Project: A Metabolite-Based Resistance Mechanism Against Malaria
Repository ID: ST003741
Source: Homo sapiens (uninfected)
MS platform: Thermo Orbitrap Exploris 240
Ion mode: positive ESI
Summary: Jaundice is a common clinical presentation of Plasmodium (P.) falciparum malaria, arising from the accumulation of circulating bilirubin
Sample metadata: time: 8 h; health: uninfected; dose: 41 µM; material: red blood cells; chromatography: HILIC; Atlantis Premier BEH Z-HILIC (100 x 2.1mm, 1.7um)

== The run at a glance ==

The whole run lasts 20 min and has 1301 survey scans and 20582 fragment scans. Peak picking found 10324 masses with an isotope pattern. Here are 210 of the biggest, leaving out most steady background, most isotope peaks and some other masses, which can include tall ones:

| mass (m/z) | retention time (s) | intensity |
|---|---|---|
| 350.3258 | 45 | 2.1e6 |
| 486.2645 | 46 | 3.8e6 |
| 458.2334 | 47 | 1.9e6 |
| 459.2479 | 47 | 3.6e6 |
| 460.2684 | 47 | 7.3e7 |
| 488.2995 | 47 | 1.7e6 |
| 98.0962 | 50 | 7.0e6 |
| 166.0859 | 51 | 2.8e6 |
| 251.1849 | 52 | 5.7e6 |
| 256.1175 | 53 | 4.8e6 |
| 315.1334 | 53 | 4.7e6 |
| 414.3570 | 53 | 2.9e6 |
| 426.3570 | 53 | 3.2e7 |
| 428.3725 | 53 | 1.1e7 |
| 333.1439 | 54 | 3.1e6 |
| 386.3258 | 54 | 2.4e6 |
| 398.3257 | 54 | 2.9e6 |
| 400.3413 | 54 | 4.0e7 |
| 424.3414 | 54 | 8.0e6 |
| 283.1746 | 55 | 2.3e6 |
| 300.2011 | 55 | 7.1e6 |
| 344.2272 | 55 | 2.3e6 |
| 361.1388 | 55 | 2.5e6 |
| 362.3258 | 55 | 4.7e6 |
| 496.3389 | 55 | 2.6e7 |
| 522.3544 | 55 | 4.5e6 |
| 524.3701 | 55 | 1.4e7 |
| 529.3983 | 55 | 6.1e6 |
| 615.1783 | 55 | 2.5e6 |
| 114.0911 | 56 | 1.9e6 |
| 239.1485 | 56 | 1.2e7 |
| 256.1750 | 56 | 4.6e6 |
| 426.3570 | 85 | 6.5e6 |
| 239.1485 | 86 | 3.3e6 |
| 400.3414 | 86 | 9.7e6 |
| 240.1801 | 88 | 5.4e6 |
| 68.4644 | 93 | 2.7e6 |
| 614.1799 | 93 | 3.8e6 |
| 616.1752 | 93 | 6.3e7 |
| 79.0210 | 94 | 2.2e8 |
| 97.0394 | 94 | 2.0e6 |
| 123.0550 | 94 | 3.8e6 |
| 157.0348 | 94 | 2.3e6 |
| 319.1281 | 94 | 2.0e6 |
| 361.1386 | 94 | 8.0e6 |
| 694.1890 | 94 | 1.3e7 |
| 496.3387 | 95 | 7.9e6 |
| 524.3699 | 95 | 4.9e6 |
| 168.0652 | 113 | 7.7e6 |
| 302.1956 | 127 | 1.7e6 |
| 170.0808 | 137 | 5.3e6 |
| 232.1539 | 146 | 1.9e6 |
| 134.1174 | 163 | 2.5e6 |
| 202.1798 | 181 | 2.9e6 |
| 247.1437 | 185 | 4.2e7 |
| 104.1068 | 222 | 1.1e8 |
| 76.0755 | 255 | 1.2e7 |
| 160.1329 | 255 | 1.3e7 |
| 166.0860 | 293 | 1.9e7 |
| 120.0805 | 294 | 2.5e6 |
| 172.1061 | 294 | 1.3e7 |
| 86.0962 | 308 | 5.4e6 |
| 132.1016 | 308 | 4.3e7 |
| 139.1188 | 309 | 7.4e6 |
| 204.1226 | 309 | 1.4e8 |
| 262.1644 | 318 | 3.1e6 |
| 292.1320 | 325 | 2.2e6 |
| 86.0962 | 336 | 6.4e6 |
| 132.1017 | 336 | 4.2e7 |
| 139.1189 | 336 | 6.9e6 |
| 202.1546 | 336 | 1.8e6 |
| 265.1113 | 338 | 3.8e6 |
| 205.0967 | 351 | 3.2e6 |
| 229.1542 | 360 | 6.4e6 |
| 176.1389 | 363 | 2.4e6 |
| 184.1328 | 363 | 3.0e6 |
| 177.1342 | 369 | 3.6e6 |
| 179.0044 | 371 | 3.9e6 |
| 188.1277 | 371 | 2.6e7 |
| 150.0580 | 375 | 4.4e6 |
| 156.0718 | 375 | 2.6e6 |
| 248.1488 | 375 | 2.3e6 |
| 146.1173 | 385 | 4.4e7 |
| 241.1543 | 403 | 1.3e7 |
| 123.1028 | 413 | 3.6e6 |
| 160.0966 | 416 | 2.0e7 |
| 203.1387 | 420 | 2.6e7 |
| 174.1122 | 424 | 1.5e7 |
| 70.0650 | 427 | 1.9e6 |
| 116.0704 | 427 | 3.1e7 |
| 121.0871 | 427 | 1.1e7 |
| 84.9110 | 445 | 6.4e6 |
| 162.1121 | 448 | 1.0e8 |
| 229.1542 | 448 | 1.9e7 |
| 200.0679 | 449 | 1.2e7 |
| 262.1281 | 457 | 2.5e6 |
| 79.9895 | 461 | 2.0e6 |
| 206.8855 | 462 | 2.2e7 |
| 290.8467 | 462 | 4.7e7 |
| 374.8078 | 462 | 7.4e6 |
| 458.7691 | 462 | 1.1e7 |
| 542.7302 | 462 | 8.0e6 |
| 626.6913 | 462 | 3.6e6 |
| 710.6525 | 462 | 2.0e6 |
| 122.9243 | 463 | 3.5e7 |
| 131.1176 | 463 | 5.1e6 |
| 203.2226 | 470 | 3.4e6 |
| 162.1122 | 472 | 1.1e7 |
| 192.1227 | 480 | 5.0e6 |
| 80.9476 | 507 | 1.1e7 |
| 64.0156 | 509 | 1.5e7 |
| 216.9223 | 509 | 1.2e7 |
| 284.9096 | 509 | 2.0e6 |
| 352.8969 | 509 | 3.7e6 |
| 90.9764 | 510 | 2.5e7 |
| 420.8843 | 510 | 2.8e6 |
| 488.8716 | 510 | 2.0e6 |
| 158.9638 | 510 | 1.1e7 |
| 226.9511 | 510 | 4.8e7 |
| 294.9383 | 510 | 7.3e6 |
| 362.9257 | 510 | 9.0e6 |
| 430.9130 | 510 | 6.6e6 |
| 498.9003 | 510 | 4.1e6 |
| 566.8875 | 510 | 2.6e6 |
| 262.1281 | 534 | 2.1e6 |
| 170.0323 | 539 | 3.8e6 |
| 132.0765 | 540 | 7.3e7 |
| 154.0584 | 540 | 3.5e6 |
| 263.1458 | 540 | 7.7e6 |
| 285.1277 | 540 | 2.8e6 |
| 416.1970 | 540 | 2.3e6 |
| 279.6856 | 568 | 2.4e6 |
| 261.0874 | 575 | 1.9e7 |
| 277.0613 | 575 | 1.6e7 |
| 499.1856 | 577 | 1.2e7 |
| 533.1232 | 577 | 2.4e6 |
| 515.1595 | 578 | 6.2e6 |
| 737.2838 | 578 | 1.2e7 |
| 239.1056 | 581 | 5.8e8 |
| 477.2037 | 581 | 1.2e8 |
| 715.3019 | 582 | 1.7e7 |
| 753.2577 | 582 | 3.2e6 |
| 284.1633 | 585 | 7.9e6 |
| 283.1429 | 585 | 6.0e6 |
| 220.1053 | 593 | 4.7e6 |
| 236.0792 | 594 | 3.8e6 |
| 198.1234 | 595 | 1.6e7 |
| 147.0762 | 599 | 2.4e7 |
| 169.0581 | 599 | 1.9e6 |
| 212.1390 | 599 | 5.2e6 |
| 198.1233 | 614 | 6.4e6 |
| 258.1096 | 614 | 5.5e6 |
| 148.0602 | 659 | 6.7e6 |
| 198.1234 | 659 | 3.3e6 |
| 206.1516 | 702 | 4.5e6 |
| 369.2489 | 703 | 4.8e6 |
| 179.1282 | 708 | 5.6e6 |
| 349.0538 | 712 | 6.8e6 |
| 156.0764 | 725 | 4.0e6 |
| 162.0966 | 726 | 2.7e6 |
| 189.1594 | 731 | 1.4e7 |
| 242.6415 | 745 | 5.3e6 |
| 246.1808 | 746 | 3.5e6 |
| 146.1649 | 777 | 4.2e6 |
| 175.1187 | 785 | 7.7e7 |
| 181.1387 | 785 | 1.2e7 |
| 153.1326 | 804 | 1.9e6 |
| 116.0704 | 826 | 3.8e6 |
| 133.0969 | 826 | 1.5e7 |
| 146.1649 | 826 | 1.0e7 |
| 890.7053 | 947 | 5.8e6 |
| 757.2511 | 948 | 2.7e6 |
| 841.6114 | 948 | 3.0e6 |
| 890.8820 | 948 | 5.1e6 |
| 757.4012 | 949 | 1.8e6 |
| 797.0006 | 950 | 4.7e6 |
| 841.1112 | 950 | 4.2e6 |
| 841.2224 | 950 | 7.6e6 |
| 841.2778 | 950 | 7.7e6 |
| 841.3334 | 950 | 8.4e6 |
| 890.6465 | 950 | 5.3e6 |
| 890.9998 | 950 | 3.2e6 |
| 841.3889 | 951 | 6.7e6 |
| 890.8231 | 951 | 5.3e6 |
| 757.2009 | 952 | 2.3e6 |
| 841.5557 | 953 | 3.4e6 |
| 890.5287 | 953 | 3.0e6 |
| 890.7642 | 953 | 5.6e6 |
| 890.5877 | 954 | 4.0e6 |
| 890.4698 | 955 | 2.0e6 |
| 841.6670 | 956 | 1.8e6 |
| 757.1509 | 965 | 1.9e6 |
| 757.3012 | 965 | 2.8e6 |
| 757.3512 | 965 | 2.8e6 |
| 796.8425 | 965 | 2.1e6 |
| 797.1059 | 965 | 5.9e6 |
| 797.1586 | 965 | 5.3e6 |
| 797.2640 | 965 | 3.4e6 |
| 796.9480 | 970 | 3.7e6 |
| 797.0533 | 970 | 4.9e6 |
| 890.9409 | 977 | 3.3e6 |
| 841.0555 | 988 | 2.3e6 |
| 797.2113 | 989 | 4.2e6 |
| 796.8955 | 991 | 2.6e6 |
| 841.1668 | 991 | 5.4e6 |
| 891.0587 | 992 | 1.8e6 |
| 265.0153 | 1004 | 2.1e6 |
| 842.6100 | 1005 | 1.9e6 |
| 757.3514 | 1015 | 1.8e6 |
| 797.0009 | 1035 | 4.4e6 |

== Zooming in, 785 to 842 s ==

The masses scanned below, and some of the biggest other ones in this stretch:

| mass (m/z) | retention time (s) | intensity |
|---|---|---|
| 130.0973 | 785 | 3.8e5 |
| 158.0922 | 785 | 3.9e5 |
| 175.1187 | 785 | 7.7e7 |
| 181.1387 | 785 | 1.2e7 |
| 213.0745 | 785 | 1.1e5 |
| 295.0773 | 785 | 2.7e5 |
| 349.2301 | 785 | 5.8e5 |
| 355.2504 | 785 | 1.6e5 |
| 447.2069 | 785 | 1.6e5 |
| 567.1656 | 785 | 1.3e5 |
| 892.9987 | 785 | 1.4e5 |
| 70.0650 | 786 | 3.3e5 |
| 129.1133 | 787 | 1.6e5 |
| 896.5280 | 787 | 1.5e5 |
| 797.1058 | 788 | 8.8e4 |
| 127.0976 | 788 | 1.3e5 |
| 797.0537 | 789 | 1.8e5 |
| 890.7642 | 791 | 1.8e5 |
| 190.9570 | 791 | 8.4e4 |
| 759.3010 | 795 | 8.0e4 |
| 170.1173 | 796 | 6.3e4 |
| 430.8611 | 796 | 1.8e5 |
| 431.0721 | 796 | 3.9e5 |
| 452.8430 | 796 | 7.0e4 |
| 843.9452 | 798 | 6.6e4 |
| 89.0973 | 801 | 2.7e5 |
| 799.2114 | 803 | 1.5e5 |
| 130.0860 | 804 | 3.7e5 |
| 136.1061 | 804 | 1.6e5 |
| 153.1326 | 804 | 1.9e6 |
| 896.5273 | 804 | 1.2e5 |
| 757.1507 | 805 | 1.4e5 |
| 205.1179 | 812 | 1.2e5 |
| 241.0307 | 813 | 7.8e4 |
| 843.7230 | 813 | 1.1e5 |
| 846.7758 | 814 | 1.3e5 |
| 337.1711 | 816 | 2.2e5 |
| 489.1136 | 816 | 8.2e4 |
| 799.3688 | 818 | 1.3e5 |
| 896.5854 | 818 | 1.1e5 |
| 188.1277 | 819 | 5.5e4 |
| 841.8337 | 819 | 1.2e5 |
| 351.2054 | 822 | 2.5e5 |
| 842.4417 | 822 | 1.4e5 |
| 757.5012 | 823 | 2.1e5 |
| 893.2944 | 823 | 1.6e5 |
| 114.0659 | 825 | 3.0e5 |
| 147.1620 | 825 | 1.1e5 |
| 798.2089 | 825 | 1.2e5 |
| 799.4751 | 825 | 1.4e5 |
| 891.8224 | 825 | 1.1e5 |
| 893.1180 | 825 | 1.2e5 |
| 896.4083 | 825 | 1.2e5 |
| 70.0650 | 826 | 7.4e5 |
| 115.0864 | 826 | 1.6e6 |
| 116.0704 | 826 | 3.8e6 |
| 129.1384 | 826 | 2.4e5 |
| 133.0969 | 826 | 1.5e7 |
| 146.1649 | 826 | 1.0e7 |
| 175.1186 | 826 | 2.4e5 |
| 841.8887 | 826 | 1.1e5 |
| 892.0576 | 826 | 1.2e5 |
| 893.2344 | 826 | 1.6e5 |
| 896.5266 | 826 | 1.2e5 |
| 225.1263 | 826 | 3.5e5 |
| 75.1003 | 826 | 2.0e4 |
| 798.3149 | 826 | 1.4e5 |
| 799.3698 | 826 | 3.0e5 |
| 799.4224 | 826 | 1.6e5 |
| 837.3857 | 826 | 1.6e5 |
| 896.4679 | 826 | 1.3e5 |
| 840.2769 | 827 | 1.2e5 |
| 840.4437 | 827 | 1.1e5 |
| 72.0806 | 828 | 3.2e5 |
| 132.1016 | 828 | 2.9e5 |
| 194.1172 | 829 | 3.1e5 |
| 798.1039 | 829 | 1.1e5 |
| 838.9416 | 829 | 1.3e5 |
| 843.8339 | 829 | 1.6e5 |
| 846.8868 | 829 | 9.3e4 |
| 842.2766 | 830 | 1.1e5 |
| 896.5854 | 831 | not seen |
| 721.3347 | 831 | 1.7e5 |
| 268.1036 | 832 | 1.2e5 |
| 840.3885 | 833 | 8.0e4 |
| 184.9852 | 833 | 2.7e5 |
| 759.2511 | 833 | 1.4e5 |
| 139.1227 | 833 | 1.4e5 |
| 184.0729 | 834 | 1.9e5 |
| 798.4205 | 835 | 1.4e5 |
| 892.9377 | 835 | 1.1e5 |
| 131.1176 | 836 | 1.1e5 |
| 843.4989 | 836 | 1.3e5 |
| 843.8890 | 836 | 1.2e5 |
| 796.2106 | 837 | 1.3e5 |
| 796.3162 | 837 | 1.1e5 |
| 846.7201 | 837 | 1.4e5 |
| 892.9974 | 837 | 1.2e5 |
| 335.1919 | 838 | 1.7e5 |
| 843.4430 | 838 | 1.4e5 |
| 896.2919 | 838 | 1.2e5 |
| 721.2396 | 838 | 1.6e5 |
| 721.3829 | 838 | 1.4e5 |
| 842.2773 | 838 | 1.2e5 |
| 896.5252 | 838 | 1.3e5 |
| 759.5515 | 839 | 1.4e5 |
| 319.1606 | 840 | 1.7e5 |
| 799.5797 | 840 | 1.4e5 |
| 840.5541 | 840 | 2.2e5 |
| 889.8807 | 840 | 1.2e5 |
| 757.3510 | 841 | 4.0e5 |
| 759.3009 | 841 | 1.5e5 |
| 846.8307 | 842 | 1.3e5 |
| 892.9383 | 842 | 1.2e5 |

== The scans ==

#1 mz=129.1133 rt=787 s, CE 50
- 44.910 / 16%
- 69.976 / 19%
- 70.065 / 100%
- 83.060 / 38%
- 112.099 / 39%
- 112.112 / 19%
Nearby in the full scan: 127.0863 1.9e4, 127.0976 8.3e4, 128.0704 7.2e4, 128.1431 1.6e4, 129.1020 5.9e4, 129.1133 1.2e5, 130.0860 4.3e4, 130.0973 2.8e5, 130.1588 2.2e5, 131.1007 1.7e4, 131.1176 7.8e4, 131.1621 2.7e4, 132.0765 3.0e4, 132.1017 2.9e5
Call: Ion C5H13N4+, likely [M+H]+ of C5H12N4; structure open. This scan alone may not settle the call. Confidence 0.71.

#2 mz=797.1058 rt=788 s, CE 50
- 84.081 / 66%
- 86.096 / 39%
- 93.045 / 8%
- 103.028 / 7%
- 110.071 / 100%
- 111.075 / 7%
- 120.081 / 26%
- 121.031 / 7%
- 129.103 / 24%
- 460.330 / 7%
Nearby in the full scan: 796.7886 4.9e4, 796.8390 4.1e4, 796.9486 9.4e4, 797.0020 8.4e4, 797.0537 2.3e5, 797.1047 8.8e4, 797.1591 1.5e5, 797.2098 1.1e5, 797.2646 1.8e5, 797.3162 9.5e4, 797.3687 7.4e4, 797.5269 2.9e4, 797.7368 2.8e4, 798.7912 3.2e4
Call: Fragments with one fitting formula: 129.103 C6H13N2O+, 120.081 C8H10N+, 110.071 C5H8N3+, 86.096 C5H12N+, 84.081 C5H10N+. Possible markers: 120.081 (phenylalanine immonium), 110.071 (histidine immonium), 86.096 (leucine or isoleucine immonium). No formula scored well. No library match. The spectrum may be mixed.

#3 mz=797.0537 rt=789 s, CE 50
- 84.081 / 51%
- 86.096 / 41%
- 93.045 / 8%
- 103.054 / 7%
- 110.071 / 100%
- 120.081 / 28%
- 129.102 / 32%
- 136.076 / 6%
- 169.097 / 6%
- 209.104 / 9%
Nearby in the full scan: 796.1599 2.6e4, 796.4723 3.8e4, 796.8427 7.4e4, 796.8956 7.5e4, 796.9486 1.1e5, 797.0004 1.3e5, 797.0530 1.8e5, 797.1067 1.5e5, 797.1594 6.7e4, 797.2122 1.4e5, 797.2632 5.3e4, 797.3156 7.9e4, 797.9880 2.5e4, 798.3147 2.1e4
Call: Fragments with one fitting formula: 129.102 C6H13N2O+, 120.081 C8H10N+, 110.071 C5H8N3+, 86.096 C5H12N+, 84.081 C5H10N+. Possible markers: 120.081 (phenylalanine immonium), 110.071 (histidine immonium), 86.096 (leucine or isoleucine immonium). No formula scored well. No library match. The spectrum may be mixed.

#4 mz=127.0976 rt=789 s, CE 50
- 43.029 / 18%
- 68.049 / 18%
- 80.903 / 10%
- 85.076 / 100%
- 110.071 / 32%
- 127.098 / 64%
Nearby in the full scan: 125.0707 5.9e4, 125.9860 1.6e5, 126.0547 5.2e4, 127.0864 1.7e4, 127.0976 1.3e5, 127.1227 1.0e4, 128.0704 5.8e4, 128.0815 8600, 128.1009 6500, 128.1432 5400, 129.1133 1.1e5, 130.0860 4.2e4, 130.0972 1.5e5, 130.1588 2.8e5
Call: Assigned product ions: 110.071 C5H8N3+, 85.076 C4H9N2+. Ion C5H11N4+, likely [M+H]+ of C5H10N4; structure open. Confidence 0.86. Class: Organonitrogen compounds.
Candidates for C5H10N4 [M+H]+, with the chance of each:
2-(3-cyanopropyl)guanidine, N#CCCCN=C(N)N 49%
5,6-dihydro-1H-pyridazine-2-carboximidamide, N=C(N)N1C=CCCN1 4%
none of these 47%

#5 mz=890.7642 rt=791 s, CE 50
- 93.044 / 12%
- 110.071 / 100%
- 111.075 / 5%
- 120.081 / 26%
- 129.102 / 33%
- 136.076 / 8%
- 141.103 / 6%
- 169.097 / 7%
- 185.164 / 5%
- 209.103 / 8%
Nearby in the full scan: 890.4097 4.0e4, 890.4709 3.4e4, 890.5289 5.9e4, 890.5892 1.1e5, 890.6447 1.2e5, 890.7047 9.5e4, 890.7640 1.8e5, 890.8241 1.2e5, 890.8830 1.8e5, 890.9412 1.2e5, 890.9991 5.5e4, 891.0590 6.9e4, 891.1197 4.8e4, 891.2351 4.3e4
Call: Fragments with one fitting formula: 136.076 C8H10NO+, 129.102 C6H13N2O+, 120.081 C8H10N+, 110.071 C5H8N3+, 93.044 C5H5N2+. Possible markers: 120.081 (phenylalanine immonium), 110.071 (histidine immonium). No formula scored well. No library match. The spectrum may be mixed.

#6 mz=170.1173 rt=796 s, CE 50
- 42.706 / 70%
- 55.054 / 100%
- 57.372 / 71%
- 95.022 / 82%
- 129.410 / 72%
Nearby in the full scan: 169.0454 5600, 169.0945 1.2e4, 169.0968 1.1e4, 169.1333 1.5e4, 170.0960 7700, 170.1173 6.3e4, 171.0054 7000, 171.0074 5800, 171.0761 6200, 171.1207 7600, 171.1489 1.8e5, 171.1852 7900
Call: The ion is C9H16NO2+. This scan alone may not settle the call. Some main peaks are unassigned, so the spectrum may be mixed.

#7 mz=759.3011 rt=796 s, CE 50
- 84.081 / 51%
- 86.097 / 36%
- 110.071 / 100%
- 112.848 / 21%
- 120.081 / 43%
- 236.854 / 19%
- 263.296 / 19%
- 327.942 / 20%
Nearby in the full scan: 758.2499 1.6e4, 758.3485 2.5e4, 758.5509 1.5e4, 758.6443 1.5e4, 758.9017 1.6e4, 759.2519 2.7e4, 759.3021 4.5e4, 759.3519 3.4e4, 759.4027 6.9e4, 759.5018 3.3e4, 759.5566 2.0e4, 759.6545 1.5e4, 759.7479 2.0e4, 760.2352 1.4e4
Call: Fragments with one fitting formula: 120.081 C8H10N+, 110.071 C5H8N3+, 86.097 C5H12N+, 84.081 C5H10N+. Possible markers: 120.081 (phenylalanine immonium), 110.071 (histidine immonium), 86.097 (leucine or isoleucine immonium). No formula scored well. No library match. The spectrum may be mixed.

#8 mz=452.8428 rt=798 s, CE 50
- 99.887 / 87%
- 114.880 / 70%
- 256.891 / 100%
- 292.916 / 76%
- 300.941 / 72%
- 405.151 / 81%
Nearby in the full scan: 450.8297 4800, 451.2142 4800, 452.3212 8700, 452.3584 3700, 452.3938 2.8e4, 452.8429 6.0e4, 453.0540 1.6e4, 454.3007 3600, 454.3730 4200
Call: Reads as inorganic or metal-containing ion. Confidence 0.65.

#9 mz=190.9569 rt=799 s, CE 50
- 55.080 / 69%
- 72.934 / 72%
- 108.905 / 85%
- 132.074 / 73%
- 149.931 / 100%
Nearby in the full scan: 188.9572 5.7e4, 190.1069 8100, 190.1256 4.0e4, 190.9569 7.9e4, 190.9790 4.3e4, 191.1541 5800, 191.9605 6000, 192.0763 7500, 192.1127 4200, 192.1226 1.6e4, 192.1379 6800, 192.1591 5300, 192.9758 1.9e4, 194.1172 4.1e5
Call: Reads as inorganic or metal-containing ion. Confidence 0.65.

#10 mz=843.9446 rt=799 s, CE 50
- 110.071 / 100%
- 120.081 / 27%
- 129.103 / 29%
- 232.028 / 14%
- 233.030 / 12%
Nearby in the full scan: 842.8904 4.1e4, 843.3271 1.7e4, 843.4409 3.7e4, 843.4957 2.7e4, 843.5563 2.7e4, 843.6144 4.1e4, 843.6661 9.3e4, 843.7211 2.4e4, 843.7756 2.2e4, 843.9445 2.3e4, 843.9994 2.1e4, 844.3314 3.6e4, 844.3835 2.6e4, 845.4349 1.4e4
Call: Fragments with one fitting formula: 120.081 C8H10N+, 110.071 C5H8N3+. Possible markers: 120.081 (phenylalanine immonium), 110.071 (histidine immonium). No formula scored well. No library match. The spectrum may be mixed.

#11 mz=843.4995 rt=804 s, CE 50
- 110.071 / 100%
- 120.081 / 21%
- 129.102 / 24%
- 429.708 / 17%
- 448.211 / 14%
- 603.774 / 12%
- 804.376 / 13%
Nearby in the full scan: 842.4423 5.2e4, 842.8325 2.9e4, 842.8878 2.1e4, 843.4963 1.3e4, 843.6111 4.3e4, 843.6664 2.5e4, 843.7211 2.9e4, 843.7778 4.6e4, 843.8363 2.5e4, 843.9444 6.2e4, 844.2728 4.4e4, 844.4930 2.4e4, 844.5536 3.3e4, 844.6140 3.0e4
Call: Fragments with one fitting formula: 129.102 C6H13N2O+, 120.081 C8H10N+, 110.071 C5H8N3+. Possible markers: 120.081 (phenylalanine immonium), 110.071 (histidine immonium). No formula scored well. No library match. The spectrum may be mixed.

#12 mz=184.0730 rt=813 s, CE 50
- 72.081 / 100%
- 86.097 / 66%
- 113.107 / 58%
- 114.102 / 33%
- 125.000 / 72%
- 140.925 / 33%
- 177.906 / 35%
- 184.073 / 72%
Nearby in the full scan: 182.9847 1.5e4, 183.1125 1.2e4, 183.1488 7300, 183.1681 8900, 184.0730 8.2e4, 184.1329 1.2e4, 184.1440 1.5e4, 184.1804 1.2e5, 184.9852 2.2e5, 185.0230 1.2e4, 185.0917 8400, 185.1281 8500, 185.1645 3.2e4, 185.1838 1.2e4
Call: Fragment formulas: 125.000 C2H6O4P+, 86.097 C5H12N+, 72.081 C4H10N+. The ion is C5H15NO4P+. Confidence 1.00. Class: Organic phosphoric acids and derivatives. May be an in-source fragment.

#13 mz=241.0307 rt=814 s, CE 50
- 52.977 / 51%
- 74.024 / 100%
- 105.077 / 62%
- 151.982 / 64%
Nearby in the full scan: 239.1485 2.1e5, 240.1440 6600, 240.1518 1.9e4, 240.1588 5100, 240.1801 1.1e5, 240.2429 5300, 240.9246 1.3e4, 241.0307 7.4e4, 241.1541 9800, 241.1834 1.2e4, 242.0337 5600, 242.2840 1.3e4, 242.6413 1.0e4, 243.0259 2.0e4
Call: Fragment formulas: 151.982 C3H6NO2S2+, 74.024 C2H4NO2+. [M+H]+ of C6H12N2O4S2: Cystine, NC(CSSCC(N)C(=O)O)C(=O)O. Confidence 0.96. Class: Carboxylic acids and derivatives.
Candidates for C6H12N2O4S2 [M+H]+, with the chance of each:
Cystine, NC(CSSCC(N)C(=O)O)C(=O)O 96%
none of these 4%

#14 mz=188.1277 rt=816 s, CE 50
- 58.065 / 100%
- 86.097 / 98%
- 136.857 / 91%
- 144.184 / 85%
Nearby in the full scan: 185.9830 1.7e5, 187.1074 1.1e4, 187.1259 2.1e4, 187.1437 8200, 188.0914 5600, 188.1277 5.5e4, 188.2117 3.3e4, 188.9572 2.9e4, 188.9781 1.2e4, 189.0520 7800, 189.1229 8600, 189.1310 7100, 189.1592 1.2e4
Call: Fragments: 86.097 C5H12N+, 58.065 C3H8N+. The ion is C9H18NO3+. Confidence 0.96. Class: Carboxylic acids and derivatives.

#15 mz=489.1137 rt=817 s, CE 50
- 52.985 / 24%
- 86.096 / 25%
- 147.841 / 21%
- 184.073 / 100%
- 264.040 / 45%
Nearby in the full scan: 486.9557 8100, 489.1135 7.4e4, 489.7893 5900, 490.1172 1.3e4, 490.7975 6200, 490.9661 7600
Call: Peaks explained: 184.073 C5H15NO4P+, 86.096 C5H12N+. The ion is C14H27N4O11P2+. Confidence 1.00. Class: Pyrimidine nucleotides.

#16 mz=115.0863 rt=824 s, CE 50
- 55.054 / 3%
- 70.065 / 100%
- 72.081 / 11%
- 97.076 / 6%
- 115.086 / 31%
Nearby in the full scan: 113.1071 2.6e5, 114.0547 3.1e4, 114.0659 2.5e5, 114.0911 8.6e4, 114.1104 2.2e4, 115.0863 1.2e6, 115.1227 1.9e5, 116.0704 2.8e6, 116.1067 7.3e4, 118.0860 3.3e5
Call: Assigned product ions: 97.076 C5H9N2+, 72.081 C4H10N+, 70.065 C4H8N+. The ion is C5H11N2O+. Confidence 1.00. Class: Carboxylic acids and derivatives.
Candidates, with the chance of each:
3-aminopiperidin-2-one, NC1CCCNC1=O as [M+H]+ 34%
Ornithine, NCCCC(N)C(=O)O as [M+H-H2O]+ 28%
prolinamide, NC(=O)C1CCCN1 as [M+H]+ 7%
none of these 31%

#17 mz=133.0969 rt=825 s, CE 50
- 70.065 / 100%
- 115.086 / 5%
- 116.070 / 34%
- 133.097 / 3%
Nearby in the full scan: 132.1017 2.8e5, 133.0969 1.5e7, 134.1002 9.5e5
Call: Precursor loses NH3 to 116.070. Assigned ions: 116.070 C5H10NO2+, 115.086 C5H11N2O+, 70.065 C4H8N+. [M+H]+ of C5H12N2O2, probably Ornithine, NCCCC(N)C(=O)O. Confidence 0.83. Class: Carboxylic acids and derivatives.
Candidates for C5H12N2O2 [M+H]+, with the chance of each:
Ornithine, NCCCC(N)C(=O)O 83%
none of these 17%

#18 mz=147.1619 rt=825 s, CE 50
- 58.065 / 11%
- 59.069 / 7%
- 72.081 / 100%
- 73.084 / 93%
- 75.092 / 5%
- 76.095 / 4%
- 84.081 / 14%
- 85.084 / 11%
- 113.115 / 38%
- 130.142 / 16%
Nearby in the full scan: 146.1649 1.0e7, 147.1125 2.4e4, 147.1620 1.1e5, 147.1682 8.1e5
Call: Fragments with one fitting formula: 75.092 C3H11N2+, 72.081 C4H10N+, 58.065 C3H8N+. No formula scored well. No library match. The spectrum may be mixed.

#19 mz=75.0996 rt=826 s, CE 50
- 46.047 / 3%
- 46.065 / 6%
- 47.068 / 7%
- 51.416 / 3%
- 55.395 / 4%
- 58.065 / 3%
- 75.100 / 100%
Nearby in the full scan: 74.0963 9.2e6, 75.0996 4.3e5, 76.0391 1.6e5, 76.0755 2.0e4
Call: Precursor loses C2H4 to 47.068. The ion is C4H12N+. The selected precursor is its M+1 isotope peak.

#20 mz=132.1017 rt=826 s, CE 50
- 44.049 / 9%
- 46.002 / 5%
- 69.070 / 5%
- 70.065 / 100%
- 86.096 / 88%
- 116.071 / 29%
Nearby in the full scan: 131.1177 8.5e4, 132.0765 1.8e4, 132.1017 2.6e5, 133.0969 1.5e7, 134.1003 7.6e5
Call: Precursor loses CH2O2 to 86.096. Fragment formulas: 116.071 C5H10NO2+, 86.096 C5H12N+, 70.065 C4H8N+. [M+H]+ of C6H13NO2; a weak lead is Leucine, CC(C)CC(N)C(=O)O or something close to it. Confidence 0.63. Class: Carboxylic acids and derivatives.

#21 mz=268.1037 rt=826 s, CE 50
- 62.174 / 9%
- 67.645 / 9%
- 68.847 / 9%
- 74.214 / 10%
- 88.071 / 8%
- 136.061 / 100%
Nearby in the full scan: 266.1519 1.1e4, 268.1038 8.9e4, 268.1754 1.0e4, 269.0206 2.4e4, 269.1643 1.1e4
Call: Precursor loses C5H8O4 to 136.061. The ion is C10H14N5O4+. This scan alone may not settle the call. Confidence 0.94.
Candidates for C10H13N5O4 [M+H]+, with the chance of each:
2-(hydroxymethyl)-5-(2-imino-1H-purin-9-yl)oxolane-3,4-diol, N=c1nc2c(c[nH]1)ncn2C1OC(CO)C(O)C1O 22%
Adenosine, Nc1ncnc2c1ncn2C1OC(CO)C(O)C1O 6%
Nc1nncc2c1ncn2C1OC(CO)C(O)C1O 4%
none of these 68%

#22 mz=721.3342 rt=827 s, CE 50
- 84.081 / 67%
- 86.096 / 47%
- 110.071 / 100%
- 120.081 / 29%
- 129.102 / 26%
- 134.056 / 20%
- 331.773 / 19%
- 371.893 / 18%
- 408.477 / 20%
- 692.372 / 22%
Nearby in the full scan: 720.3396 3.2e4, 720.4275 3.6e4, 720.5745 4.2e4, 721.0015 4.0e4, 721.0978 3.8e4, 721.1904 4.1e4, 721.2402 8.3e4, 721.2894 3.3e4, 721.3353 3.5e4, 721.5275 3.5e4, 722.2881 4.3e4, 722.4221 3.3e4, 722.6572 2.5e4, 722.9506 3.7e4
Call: Fragments with one fitting formula: 129.102 C6H13N2O+, 120.081 C8H10N+, 110.071 C5H8N3+, 86.096 C5H12N+, 84.081 C5H10N+. Possible markers: 120.081 (phenylalanine immonium), 110.071 (histidine immonium), 86.096 (leucine or isoleucine immonium). No formula scored well. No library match. The spectrum may be mixed.

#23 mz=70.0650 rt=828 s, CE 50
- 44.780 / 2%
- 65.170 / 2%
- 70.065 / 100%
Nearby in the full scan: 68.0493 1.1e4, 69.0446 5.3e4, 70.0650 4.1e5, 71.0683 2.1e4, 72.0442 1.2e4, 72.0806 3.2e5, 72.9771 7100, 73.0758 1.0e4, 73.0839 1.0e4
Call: Comes out with scan 17, whose fragments include this mass, so it may be a piece formed before the scan. From this scan alone: The ion is C4H8N+. May be an in-source fragment.

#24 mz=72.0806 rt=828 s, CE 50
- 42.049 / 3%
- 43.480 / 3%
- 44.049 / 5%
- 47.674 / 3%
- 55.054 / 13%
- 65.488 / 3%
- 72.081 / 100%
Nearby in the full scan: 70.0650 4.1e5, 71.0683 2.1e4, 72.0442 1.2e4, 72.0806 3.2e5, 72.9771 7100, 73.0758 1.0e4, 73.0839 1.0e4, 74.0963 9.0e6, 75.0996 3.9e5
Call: Precursor loses NH3 to 55.054, C2H4 to 44.049. Ion C4H10N+, likely [M+H]+ of C4H9N; structure open. Confidence 0.87.
Candidates, with the chance of each:
Pyrrolidine, C1CCNC1 as [M+H]+ 22%
1-aminobutan-2-ol, CCC(O)CN as [M+H-H2O]+ 3%
none of these 75%

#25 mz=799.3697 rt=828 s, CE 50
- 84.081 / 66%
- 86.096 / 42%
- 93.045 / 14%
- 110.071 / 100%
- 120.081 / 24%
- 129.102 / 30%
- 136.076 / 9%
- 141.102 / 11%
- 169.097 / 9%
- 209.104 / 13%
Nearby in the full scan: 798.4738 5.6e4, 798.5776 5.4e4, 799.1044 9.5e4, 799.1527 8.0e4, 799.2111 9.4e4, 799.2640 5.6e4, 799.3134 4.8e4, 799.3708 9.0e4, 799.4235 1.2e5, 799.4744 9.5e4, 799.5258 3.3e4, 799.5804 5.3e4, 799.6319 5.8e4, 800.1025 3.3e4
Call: Fragments with one fitting formula: 129.102 C6H13N2O+, 120.081 C8H10N+, 110.071 C5H8N3+, 86.096 C5H12N+, 84.081 C5H10N+. Possible markers: 120.081 (phenylalanine immonium), 110.071 (histidine immonium), 86.096 (leucine or isoleucine immonium). No formula scored well. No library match. The spectrum may be mixed.

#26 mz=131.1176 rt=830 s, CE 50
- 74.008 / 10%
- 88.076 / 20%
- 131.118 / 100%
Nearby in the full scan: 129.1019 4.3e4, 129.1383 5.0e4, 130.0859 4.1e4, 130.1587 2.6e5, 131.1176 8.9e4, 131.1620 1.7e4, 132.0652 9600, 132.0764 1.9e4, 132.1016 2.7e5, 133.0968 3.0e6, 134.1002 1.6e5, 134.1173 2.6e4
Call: Ion C6H15N2O+, likely [M+H]+ of C6H14N2O; structure open. This scan alone may not settle the call. Confidence 0.82.
Candidates for C6H14N2O [M+H]+, with the chance of each:
1-Piperazineethanol, OCCN1CCNCC1 23%
none of these 77%

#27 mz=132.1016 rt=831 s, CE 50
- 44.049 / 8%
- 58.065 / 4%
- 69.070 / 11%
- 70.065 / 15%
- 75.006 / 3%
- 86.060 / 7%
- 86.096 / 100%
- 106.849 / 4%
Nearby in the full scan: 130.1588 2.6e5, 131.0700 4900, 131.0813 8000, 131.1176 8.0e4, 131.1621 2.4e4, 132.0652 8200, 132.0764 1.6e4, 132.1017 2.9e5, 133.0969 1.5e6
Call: Precursor loses CH2O2 to 86.096. Fragments: 86.096 C5H12N+, 70.065 C4H8N+. [M+H]+ of C6H13NO2; probably Leucine, CC(C)CC(N)C(=O)O or a near isomer. Confidence 0.81. Class: Carboxylic acids and derivatives.

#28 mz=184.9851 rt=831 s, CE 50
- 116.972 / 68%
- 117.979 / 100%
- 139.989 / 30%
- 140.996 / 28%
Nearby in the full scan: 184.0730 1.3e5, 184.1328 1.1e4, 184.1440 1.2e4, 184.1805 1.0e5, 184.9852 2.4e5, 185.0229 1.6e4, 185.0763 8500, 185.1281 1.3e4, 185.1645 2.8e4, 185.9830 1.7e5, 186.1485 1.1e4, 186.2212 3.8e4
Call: Reads as inorganic or metal-containing ion. Confidence 0.65.

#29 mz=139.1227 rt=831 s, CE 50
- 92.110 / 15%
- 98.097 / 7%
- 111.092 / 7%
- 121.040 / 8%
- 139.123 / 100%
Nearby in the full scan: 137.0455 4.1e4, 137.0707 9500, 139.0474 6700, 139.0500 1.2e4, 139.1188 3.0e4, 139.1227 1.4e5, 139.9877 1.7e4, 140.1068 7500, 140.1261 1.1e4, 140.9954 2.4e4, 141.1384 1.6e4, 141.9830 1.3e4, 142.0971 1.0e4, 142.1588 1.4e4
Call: Precursor loses C2H4 to 111.092. The ion is C8H15N2+. This scan alone may not settle the call.

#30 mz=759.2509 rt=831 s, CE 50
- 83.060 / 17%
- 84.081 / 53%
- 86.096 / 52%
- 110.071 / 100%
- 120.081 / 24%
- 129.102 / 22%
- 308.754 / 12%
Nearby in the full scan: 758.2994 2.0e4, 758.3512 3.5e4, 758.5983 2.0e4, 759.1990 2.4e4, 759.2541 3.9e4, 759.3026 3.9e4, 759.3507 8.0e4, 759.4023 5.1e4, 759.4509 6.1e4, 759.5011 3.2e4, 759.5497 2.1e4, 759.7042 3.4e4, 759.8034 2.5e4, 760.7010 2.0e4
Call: Fragments with one fitting formula: 129.102 C6H13N2O+, 120.081 C8H10N+, 110.071 C5H8N3+, 86.096 C5H12N+, 84.081 C5H10N+. Possible markers: 120.081 (phenylalanine immonium), 110.071 (histidine immonium), 86.096 (leucine or isoleucine immonium). No formula scored well. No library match. The spectrum may be mixed.

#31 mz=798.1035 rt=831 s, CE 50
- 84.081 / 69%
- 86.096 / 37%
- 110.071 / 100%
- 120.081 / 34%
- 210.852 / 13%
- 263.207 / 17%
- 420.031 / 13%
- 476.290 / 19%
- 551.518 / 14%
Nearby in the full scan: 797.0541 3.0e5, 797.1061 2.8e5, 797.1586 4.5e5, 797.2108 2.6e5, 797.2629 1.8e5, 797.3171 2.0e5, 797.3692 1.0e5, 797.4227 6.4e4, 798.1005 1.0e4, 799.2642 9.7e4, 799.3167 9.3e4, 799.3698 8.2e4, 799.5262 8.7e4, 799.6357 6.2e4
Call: Fragments with one fitting formula: 120.081 C8H10N+, 110.071 C5H8N3+, 86.096 C5H12N+, 84.081 C5H10N+. Possible markers: 120.081 (phenylalanine immonium), 110.071 (histidine immonium), 86.096 (leucine or isoleucine immonium). No formula scored well. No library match. The spectrum may be mixed.

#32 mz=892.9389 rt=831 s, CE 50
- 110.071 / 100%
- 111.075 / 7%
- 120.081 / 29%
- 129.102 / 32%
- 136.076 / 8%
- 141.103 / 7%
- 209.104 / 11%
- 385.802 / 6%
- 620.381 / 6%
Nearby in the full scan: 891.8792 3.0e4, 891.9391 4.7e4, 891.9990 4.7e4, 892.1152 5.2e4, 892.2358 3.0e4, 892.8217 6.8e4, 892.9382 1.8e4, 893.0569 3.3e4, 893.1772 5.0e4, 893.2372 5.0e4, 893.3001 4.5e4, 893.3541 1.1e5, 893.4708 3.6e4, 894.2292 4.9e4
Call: Fragments with one fitting formula: 136.076 C8H10NO+, 129.102 C6H13N2O+, 120.081 C8H10N+, 110.071 C5H8N3+. Possible markers: 120.081 (phenylalanine immonium), 110.071 (histidine immonium). No formula scored well. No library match. The spectrum may be mixed.

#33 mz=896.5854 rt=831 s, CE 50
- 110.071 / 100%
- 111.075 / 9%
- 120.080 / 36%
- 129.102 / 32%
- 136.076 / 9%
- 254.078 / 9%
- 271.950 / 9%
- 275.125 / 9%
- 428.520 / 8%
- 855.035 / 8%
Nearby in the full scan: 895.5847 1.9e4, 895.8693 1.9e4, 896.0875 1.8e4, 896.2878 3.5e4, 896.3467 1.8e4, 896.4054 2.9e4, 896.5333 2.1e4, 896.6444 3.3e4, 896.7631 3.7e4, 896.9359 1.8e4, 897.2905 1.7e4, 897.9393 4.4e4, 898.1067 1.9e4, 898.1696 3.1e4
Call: Fragments with one fitting formula: 136.076 C8H10NO+, 129.102 C6H13N2O+, 120.080 C8H10N+, 110.071 C5H8N3+. Possible markers: 120.080 (phenylalanine immonium), 110.071 (histidine immonium). No formula scored well. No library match.

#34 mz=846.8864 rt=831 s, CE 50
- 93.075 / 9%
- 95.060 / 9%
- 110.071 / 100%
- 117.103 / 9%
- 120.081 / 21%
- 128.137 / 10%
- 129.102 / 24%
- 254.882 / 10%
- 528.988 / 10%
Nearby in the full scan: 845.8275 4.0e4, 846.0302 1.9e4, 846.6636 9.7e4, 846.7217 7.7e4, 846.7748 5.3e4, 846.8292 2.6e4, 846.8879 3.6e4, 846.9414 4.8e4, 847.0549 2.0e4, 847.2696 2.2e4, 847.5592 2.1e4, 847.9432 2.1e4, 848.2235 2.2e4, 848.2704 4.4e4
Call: Fragments with one fitting formula: 129.102 C6H13N2O+, 120.081 C8H10N+, 110.071 C5H8N3+, 95.060 C5H7N2+. Possible markers: 120.081 (phenylalanine immonium), 110.071 (histidine immonium). No formula scored well. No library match. The spectrum may be mixed.

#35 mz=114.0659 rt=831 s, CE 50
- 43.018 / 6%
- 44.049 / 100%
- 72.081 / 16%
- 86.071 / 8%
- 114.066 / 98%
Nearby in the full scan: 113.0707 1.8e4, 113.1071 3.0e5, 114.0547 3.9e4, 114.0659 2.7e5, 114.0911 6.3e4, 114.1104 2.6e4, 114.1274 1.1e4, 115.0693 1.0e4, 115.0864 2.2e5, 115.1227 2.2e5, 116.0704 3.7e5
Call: Peaks explained: 86.071 C3H8N3+, 44.049 C2H6N+, 43.018 C2H3O+. [M+H]+ of C4H7N3O, probably Creatinine, CN1CC(=O)NC1=N. Confidence 0.87. Class: Carboxylic acids and derivatives.
Candidates for C4H7N3O [M+H]+, with the chance of each:
Creatinine, CN1CC(=O)NC1=N 87%
none of these 13%

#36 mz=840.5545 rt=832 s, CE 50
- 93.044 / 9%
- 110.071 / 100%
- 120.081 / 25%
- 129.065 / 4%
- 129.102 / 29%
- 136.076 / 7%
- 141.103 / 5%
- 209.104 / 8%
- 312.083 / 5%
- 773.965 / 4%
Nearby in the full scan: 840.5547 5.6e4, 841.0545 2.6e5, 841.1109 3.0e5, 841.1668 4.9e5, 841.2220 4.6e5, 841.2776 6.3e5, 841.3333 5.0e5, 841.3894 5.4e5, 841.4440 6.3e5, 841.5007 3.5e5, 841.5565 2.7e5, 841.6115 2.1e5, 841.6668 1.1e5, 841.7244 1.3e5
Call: Fragments with one fitting formula: 136.076 C8H10NO+, 129.102 C6H13N2O+, 120.081 C8H10N+, 110.071 C5H8N3+, 93.044 C5H5N2+. Possible markers: 120.081 (phenylalanine immonium), 110.071 (histidine immonium). No formula scored well. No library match. The spectrum may be mixed.

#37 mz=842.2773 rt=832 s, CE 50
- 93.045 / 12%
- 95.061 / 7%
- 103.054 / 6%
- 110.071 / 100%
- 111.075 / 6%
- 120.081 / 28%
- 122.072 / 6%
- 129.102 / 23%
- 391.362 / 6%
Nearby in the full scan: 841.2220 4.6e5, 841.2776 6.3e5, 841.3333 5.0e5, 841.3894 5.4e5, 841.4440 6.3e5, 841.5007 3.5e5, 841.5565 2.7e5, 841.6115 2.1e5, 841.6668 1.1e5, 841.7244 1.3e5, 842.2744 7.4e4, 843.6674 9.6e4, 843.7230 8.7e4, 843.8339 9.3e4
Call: Fragments with one fitting formula: 129.102 C6H13N2O+, 120.081 C8H10N+, 110.071 C5H8N3+, 95.061 C5H7N2+, 93.045 C5H5N2+. Possible markers: 120.081 (phenylalanine immonium), 110.071 (histidine immonium). No formula scored well. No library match. The spectrum may be mixed.

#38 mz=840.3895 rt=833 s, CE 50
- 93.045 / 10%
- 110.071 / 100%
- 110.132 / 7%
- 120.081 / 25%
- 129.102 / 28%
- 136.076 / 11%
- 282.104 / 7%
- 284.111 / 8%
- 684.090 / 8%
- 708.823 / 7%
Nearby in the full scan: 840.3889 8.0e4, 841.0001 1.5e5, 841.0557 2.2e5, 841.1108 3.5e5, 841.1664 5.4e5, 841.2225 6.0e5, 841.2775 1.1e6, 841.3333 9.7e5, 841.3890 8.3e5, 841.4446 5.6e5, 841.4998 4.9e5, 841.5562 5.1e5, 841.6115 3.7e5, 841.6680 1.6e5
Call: Fragments with one fitting formula: 136.076 C8H10NO+, 129.102 C6H13N2O+, 120.081 C8H10N+, 110.071 C5H8N3+, 93.045 C5H5N2+. Possible markers: 120.081 (phenylalanine immonium), 110.071 (histidine immonium). No formula scored well. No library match. The spectrum may be mixed.

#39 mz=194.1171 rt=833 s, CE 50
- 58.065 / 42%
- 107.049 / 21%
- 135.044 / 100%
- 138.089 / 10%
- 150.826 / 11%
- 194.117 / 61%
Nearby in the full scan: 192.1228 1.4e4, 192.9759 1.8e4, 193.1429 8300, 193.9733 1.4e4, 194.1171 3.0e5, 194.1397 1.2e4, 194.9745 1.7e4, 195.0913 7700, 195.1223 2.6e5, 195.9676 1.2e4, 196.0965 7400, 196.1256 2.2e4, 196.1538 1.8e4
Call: Precursor loses C3H9N to 135.044. Fragments with one fitting formula: 107.049 C7H7O+, 58.065 C3H8N+. No formula scored well. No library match.

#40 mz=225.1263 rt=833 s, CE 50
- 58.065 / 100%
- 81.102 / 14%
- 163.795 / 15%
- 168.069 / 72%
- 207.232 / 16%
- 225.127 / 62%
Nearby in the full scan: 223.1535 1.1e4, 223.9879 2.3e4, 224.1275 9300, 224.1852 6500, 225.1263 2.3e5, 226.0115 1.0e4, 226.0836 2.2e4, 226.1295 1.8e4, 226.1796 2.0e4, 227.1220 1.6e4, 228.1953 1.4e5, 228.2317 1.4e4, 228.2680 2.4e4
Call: Fragment formulas: 168.069 C5H14NO3S+, 58.065 C3H8N+. Ion C8H21N2O3S+, likely [M+H]+ of C8H20N2O3S; structure open. Confidence 0.79.

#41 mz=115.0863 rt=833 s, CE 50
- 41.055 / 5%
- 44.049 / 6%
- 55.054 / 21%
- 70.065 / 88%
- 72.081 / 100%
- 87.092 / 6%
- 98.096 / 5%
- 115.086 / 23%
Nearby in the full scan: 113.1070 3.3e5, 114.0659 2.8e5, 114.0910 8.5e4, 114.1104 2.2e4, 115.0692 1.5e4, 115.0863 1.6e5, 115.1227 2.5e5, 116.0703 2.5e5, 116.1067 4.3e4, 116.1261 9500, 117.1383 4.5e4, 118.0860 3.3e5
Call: Comes out with scan 17, and together they fit one molecule, C5H12N2O2, as [M+H]+ there and [M+H-H2O]+ here. That would make the ion C5H11N2O+.

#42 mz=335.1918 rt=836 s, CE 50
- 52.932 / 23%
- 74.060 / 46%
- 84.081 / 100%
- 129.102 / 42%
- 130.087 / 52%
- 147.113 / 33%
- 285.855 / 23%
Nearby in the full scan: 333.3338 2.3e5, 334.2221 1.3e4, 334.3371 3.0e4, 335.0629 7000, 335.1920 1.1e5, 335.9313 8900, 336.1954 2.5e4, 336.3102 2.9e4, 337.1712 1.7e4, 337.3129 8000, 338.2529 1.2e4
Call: Fragments: 130.087 C6H12NO2+, 84.081 C5H10N+, 74.060 C3H8NO+. Ion C13H27N4O6+, likely [M+H]+ of C13H26N4O6; structure open. Confidence 0.98. Class: Polypeptides.
Candidates for C13H26N4O6 [M+H]+, with the chance of each:
Thr-Ser-Lys, CC(O)C(N)C(=O)NC(CO)C(=O)NC(CCCCN)C(=O)O 46%
none of these 54%

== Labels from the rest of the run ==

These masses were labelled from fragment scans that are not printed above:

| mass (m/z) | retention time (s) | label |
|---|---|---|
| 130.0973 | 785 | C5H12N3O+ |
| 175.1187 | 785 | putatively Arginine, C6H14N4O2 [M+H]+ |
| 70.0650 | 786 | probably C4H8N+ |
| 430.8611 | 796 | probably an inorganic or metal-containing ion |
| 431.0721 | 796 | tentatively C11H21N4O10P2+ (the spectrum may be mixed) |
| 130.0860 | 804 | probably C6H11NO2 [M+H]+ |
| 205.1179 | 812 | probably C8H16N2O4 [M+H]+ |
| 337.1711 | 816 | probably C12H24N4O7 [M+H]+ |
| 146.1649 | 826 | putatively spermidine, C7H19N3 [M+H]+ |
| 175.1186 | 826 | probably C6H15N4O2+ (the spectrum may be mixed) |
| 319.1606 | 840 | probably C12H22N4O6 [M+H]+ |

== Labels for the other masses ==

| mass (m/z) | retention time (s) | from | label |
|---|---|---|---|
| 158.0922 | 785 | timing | probably [M+H-NH3]+ of the molecule that gives 175.1187 (putatively Arginine) |
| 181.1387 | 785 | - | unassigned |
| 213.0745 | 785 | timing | probably [M+K]+ of the molecule that gives 175.1187 (putatively Arginine) |
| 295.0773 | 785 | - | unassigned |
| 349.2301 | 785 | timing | probably [2M+H]+ of the molecule that gives 175.1187 (putatively Arginine) |
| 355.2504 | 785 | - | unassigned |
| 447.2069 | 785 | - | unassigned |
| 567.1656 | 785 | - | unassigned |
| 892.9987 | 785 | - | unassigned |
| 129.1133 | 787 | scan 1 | probably C5H12N4 [M+H]+ |
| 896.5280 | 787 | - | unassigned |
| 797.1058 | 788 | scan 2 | unassigned |
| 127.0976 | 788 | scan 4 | probably C5H10N4 [M+H]+ |
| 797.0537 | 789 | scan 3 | unassigned |
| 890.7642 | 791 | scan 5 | unassigned |
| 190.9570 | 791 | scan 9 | probably an inorganic or metal-containing ion |
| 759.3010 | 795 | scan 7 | unassigned |
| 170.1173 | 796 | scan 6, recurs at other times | probably C9H16NO2+ (the spectrum may be mixed) (perhaps background, or a peak's tail) |
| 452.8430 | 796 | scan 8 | probably an inorganic or metal-containing ion |
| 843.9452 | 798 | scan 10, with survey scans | probably an isotope peak of 843.4415 |
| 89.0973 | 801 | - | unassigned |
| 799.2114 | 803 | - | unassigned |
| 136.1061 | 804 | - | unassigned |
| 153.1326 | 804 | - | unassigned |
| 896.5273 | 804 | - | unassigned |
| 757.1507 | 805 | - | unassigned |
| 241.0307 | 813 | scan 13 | Cystine, C6H12N2O4S2 [M+H]+ |
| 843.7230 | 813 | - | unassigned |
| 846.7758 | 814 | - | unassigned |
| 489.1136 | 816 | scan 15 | C14H27N4O11P2+ |
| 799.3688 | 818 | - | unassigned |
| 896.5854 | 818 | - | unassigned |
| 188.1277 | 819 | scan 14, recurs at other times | C9H18NO3+ (perhaps background, or a peak's tail) |
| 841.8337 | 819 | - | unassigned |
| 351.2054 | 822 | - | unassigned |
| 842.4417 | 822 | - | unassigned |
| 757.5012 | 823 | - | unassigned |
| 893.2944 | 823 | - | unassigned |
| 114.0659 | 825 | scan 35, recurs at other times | likely Creatinine, C4H7N3O [M+H]+ (perhaps background, or a peak's tail) |
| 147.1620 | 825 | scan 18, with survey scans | probably an isotope peak of 146.1649 |
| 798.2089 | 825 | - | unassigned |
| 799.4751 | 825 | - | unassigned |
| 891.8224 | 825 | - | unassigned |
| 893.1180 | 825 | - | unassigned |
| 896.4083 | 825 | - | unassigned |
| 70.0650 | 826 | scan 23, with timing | C4H8N+, probably an in-source fragment of the molecule that gives 133.0969 (likely Ornithine) |
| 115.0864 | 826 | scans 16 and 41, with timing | probably [M+H-H2O]+ of the molecule that gives 133.0969 (likely Ornithine) |
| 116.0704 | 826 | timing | probably [M+H-NH3]+ of the molecule that gives 133.0969 (likely Ornithine) |
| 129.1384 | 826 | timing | probably [M+H-NH3]+ of the molecule that gives 146.1649 (putatively spermidine) |
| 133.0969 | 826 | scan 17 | likely Ornithine, C5H12N2O2 [M+H]+ |
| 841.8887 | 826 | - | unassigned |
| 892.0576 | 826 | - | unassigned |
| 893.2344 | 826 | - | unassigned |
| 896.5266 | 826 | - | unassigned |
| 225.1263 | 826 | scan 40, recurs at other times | probably C8H20N2O3S [M+H]+ (perhaps background, or a peak's tail) |
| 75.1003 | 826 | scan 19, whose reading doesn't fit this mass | unassigned |
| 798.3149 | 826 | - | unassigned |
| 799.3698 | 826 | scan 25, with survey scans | probably an isotope peak of 797.3694 |
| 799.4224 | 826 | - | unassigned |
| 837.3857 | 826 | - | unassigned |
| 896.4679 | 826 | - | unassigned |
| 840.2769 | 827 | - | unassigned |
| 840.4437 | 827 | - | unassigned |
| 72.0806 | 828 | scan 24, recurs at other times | probably C4H9N [M+H]+ (perhaps background, or a peak's tail) |
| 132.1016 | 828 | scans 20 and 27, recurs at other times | likely Leucine or an isomer, C6H13NO2 [M+H]+ (perhaps background, or a peak's tail) |
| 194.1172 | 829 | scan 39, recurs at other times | unassigned (perhaps background, or a peak's tail) |
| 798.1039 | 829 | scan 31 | unassigned |
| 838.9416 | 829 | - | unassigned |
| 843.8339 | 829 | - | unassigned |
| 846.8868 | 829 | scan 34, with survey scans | probably an isotope peak of 846.5524 |
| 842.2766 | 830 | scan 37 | unassigned |
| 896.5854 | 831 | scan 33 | unassigned |
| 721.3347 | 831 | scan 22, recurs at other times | unassigned (perhaps background, or a peak's tail) |
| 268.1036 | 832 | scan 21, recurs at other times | probably C10H14N5O4+ (perhaps background, or a peak's tail) |
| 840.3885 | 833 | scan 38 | unassigned |
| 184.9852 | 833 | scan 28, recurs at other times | probably an inorganic or metal-containing ion (perhaps background, or a peak's tail) |
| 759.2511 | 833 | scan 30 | unassigned |
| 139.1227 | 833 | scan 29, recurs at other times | probably C8H15N2+ (perhaps background, or a peak's tail) |
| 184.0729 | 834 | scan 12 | C5H15NO4P+ |
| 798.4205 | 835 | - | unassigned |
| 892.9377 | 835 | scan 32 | unassigned |
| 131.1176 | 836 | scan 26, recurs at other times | probably C6H14N2O [M+H]+ (perhaps background, or a peak's tail) |
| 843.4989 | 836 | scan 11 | unassigned |
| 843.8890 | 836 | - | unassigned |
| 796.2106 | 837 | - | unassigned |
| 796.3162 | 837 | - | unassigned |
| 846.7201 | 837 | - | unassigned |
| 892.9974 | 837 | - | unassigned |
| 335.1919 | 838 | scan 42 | probably C13H26N4O6 [M+H]+ |
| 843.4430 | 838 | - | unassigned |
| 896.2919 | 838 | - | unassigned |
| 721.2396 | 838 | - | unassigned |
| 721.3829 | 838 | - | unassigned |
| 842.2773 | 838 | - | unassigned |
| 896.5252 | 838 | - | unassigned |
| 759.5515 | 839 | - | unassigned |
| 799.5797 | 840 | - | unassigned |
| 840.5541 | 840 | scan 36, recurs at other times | unassigned (perhaps background, or a peak's tail) |
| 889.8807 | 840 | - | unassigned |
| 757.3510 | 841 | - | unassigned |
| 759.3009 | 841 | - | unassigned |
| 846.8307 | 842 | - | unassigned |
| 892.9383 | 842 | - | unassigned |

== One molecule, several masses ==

- At 785 s, 4 masses probably come from one molecule, putatively Arginine (C6H14N4O2): 175.1187 [M+H]+, 213.0745 [M+K]+, 349.2301 [2M+H]+ and 158.0922 [M+H-NH3]+.
- At 826 s, 4 masses probably come from one molecule, likely Ornithine (C5H12N2O2): 133.0969 [M+H]+, 115.0864 [M+H-H2O]+, 116.0704 [M+H-NH3]+ and 70.0650 fragment.
- At 826 s, 2 masses probably come from one molecule, putatively spermidine (C7H19N3): 146.1649 [M+H]+ and 129.1384 [M+H-NH3]+.